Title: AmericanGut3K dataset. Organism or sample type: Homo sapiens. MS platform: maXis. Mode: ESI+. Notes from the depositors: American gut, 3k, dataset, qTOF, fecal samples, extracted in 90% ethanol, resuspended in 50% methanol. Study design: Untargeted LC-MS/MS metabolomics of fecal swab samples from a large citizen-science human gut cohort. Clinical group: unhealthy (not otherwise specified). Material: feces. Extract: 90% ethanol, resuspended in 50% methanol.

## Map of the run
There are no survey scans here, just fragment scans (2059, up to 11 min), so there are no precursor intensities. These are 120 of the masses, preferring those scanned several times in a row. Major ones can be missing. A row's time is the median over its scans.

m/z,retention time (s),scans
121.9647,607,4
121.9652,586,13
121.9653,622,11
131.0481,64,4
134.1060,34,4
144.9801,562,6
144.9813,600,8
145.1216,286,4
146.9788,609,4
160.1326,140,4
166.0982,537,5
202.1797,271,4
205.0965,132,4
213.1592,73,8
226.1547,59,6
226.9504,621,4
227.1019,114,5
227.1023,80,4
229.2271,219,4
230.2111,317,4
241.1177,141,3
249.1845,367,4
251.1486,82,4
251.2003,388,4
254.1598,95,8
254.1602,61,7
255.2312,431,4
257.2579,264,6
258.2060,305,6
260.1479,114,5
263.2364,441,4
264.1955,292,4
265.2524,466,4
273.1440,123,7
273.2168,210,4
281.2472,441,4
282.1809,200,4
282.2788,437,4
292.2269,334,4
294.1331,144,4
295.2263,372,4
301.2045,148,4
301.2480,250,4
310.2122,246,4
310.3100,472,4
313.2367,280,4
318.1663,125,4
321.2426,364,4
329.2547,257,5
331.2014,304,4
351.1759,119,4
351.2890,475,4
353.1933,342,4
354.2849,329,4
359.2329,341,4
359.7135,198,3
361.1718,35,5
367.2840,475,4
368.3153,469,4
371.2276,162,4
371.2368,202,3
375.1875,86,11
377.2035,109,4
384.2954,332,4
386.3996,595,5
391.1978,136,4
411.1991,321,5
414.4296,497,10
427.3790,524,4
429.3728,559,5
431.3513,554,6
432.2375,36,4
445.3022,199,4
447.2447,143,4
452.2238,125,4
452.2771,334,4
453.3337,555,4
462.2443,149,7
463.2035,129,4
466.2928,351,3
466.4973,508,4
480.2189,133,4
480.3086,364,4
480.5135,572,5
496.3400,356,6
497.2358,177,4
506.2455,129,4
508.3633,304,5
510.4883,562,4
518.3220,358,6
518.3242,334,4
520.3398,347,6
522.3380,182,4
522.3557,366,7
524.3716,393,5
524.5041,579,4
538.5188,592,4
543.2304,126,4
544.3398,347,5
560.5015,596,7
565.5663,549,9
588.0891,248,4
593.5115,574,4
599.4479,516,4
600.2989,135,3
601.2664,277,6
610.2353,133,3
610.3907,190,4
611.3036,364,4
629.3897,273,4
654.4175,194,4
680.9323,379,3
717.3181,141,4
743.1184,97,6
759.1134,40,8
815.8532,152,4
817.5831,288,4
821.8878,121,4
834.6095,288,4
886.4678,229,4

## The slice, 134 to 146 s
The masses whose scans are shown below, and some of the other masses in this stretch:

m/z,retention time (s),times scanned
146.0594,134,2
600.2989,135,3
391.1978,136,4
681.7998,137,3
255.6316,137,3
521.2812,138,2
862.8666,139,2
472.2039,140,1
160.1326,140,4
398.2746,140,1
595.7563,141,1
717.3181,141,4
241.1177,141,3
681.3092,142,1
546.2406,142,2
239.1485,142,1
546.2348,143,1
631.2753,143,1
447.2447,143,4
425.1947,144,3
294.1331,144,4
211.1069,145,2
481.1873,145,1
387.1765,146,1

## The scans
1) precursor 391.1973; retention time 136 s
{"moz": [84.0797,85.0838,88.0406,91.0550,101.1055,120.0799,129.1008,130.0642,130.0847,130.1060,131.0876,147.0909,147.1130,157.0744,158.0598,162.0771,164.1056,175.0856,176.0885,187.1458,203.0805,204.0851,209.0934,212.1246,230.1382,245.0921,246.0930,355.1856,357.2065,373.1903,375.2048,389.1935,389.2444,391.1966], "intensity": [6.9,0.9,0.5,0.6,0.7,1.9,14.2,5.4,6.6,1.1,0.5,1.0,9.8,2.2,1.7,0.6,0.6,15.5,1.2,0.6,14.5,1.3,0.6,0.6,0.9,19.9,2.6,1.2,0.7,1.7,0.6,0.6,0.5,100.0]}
Ion C19H27N4O5+, likely [M+H]+ of C19H26N4O5; structure open. Estimated probability 0.97. Class: Carboxylic acids and derivatives.
Candidates for C19H26N4O5 [M+H]+, with the chance of each:
  NCCCCC(NC(=O)CC1NC(=O)C(Cc2ccccc2)NC1=O)C(=O)O (in silico): 19%
  not listed: 81%
Fragment ions:
  230.1382 C11H20NO4+
  203.0805 C11H11N2O2+
  175.0856 C10H11N2O+
  158.0598 C10H8NO+
  157.0744 C10H9N2+
  147.0909 C9H11N2+
  130.0847 C6H12NO2+
  130.0642 C9H8N+
  129.1008 C6H13N2O+
  120.0799 C8H10N+
  84.0797 C5H10N+

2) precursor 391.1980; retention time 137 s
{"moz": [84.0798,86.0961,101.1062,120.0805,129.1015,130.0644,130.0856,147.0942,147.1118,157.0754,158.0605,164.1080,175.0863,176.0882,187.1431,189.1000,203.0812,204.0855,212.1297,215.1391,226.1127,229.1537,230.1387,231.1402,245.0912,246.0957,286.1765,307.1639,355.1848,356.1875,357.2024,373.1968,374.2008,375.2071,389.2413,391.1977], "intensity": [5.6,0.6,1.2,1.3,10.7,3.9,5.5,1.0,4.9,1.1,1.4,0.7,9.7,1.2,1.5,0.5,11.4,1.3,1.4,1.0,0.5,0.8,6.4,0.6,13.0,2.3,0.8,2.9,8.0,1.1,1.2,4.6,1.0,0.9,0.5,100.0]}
Fragments with one fitting formula: 157.0754 C10H9N2+, 147.1118 C6H15N2O2+, 130.0856 C6H12NO2+, 130.0644 C9H8N+, 129.1015 C6H13N2O+, 120.0805 C8H10N+, 101.1062 C5H13N2+, 84.0798 C5H10N+.

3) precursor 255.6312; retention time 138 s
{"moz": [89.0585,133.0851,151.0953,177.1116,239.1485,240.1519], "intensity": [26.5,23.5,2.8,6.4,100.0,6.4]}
No annotation.

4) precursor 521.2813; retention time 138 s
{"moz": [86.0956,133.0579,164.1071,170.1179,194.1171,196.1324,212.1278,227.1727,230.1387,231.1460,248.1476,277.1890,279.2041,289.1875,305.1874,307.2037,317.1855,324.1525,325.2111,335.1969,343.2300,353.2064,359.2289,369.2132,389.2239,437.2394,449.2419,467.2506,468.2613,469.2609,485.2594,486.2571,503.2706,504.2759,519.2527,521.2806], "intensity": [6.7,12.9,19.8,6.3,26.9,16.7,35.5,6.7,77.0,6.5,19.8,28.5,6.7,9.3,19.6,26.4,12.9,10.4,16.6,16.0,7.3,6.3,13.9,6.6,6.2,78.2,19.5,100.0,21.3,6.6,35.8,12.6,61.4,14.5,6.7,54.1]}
Ion C22H41N4O10+, likely [M+H]+ of C22H40N4O10; structure open.

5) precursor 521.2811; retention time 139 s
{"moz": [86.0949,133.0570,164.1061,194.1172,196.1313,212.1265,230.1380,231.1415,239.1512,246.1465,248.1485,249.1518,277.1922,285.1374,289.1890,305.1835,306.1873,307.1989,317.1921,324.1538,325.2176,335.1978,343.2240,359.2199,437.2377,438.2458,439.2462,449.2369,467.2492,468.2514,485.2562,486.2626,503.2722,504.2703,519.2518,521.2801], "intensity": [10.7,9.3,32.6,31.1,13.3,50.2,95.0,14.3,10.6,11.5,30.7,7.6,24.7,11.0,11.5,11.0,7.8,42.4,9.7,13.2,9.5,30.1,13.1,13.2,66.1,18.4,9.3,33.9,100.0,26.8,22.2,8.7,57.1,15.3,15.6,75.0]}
Ion C22H41N4O10+, likely [M+H]+ of C22H40N4O10; structure open. Estimated probability 0.87. Class: Carboxylic acids and derivatives.
Fragment ions:
  521.2801 precursor
  485.2562 C22H37N4O8+
  467.2492 C22H35N4O7+
  438.2458 C21H34N4O6+•
  437.2377 C21H33N4O6+
  343.2240 C20H29N3O2+•
  324.1538 C17H24O6+•
  307.1989 C17H27N2O3+
  248.1485 C11H22NO5+
  246.1465 C15H20NO2+
  239.1512 C13H21NO3+•
  230.1380 C11H20NO4+
  212.1265 C11H18NO3+
  196.1313 C11H18NO2+
  194.1172 C11H16NO2+
  164.1061 C10H14NO+

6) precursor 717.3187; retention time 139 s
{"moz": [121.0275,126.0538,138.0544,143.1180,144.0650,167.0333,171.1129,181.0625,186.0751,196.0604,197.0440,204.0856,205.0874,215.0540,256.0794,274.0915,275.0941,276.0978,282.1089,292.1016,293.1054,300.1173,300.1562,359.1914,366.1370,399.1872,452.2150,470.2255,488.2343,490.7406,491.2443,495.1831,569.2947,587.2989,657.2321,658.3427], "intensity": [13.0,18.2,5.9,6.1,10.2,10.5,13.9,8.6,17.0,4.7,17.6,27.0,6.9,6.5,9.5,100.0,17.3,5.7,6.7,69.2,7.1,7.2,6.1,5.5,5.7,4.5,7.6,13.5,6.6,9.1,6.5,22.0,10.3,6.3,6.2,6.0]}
Fragments with one fitting formula: 144.0650 C6H10NO3+, 138.0544 C7H8NO2+.

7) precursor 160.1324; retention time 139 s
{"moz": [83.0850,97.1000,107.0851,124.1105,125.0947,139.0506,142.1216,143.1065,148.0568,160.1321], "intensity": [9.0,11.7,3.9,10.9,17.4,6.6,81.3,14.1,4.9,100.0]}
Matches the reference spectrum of Pregabalin. Formula C8H17NO2, ion [M+H]+, structure CC(C)CC(CN)CC(=O)O. (Organic acids and derivatives / Carboxylic acids and derivatives).
Fragment ions:
  160.1321 precursor
  143.1065 C8H15O2+
  142.1216 C8H16NO+
  125.0947 C8H13O+
  124.1105 C8H14N+
  97.1000 C7H13+
  83.0850 C6H11+

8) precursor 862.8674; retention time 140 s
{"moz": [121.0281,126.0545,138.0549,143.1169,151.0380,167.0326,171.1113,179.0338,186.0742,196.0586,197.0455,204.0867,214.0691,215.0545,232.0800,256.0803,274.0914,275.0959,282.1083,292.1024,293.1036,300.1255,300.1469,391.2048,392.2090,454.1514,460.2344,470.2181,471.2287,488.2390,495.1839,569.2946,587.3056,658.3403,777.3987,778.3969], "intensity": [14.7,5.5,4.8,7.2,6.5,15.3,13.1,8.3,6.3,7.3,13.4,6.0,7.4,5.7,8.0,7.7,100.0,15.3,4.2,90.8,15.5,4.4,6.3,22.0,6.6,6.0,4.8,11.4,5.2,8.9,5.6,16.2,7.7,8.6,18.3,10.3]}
Fragments with one fitting formula: 143.1169 C7H15N2O+, 126.0545 C6H8NO2+.

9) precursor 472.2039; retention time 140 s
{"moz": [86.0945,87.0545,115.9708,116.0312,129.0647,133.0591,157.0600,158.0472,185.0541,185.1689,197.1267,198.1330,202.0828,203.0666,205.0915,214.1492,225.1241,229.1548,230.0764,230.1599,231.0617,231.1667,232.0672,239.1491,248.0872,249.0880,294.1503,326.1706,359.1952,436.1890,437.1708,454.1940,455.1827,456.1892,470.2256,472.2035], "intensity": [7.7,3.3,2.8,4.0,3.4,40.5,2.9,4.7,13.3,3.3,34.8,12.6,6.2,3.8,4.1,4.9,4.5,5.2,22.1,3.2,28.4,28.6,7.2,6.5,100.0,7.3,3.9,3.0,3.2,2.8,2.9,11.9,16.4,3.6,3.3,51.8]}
Ion C19H30N5O9+, likely [M+H]+ of C19H29N5O9; structure open. Estimated probability 0.92.
Fragment ions:
  472.2035 precursor
  239.1491 C11H19N4O2+
  231.0617 C11H9N3O3+•
  230.0764 C8H12N3O5+
  205.0915 C6H13N4O4+
  197.1267 C10H17N2O2+
  185.0541 C7H9N2O4+
  133.0591 C4H9N2O3+

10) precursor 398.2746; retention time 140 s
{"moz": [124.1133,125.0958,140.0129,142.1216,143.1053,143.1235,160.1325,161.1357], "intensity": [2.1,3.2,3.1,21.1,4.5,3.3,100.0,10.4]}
Candidate ion formulas, none certain: C18H40NO8+, score 0.82. Under C18H40NO8+: assigned ions: 160.1325 C8H18NO2+, 143.1053 C8H15O2+.

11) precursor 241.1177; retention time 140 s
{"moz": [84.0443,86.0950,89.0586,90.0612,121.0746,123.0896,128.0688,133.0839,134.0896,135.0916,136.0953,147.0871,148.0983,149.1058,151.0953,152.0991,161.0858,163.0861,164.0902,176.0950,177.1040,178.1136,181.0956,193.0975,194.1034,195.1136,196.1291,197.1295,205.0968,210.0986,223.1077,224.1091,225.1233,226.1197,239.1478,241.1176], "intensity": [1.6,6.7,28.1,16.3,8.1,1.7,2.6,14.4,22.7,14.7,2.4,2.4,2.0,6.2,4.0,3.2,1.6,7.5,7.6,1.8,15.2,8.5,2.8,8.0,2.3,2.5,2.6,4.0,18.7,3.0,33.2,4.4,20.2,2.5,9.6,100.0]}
The ion is C11H17N2O4+. A better scan would help confirm this.

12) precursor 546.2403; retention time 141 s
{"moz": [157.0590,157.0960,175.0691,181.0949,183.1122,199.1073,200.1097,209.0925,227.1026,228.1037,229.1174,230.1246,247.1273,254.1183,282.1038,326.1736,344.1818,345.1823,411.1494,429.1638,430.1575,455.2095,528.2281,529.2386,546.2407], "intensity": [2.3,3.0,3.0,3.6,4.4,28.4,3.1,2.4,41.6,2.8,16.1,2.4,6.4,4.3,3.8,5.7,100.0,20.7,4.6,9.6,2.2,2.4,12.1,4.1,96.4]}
Best formula C26H30F3N7O3 as [M+H]+; not identified further.
Fragment ions:
  546.2407 precursor
  528.2281 C26H29F3N7O2+
  411.1494 C23H21F2N2O3+
  254.1183 C13H17FNO3+
  247.1273 C16H17F2+
  229.1174 C11H13N6+
  199.1073 C9H15N2O3+

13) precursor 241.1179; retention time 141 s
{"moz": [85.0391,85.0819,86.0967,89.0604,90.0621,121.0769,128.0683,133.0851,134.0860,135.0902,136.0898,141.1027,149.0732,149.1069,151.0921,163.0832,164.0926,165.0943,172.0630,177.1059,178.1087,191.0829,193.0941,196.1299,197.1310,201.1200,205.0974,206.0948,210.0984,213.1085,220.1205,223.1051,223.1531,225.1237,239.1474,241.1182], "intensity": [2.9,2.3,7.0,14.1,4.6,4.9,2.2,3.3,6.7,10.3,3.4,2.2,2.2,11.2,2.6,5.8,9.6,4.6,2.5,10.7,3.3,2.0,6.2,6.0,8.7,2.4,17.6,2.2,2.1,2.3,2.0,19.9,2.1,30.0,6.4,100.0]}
The ion is C11H17N2O4+. A better scan would help confirm this.

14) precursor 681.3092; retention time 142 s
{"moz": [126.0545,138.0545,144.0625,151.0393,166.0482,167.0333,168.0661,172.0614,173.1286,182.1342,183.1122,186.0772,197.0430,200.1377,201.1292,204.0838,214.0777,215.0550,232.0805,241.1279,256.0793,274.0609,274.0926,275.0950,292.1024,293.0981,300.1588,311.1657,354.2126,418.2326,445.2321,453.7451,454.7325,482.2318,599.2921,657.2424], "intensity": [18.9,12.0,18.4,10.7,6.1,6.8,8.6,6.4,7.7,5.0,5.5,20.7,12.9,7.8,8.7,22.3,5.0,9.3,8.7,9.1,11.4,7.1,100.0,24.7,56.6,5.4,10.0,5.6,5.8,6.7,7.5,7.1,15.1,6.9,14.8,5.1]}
Fragments with one fitting formula: 138.0545 C7H8NO2+, 126.0545 C6H8NO2+.

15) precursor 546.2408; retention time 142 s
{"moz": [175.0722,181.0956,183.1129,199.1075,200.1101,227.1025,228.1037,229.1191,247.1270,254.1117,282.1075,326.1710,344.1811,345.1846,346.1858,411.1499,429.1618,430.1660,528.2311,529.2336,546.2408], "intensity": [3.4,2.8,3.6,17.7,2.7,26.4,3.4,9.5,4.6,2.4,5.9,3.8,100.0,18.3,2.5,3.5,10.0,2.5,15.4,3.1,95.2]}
Candidate ion formulas, none certain: C28H34F2N3O6+, score 0.16.

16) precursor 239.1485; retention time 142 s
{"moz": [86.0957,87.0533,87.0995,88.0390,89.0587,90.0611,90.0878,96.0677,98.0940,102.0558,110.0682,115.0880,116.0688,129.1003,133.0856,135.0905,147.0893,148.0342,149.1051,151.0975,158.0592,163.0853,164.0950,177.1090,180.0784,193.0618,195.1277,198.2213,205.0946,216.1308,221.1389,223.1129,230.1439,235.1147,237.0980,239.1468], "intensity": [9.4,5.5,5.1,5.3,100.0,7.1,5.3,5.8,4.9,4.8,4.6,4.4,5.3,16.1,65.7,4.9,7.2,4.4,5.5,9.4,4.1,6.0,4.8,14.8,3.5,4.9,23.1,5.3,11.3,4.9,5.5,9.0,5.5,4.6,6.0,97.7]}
Candidate ion formulas, none certain: C10H23O6+, score 0.32. Fragments with one fitting formula: 133.0856 C6H13O3+, 89.0587 C4H9O2+, 88.0390 C3H6NO2+, 86.0957 C5H12N+.

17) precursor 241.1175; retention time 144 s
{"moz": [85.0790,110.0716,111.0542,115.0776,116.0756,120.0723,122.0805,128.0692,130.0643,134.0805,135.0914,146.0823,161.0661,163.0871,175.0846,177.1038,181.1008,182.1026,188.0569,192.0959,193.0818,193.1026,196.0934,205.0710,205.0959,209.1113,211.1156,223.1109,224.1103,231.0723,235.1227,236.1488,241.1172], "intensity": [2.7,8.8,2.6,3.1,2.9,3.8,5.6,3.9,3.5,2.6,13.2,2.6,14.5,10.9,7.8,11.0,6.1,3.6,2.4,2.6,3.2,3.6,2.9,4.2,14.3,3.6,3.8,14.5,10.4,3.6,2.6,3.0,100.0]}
Ion formula probably C11H17N2O4+. This ion alone may not settle the call.

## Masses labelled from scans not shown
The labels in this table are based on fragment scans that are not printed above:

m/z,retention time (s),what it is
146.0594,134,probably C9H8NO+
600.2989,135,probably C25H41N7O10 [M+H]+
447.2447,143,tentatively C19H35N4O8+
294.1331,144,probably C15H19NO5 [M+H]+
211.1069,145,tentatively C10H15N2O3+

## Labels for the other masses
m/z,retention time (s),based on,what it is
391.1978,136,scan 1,probably C19H26N4O5 [M+H]+
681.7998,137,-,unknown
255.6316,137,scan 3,unknown
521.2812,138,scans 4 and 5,probably C22H40N4O10 [M+H]+
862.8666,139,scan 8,unknown
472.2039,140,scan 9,probably C19H29N5O9 [M+H]+
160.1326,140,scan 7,"putatively Pregabalin, C8H17NO2 [M+H]+"
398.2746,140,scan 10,unknown
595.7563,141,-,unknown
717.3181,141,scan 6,unknown
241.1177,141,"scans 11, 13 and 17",probably C11H17N2O4+
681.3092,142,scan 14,unknown
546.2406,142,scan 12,probably C26H30F3N7O3 [M+H]+
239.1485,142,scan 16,unknown
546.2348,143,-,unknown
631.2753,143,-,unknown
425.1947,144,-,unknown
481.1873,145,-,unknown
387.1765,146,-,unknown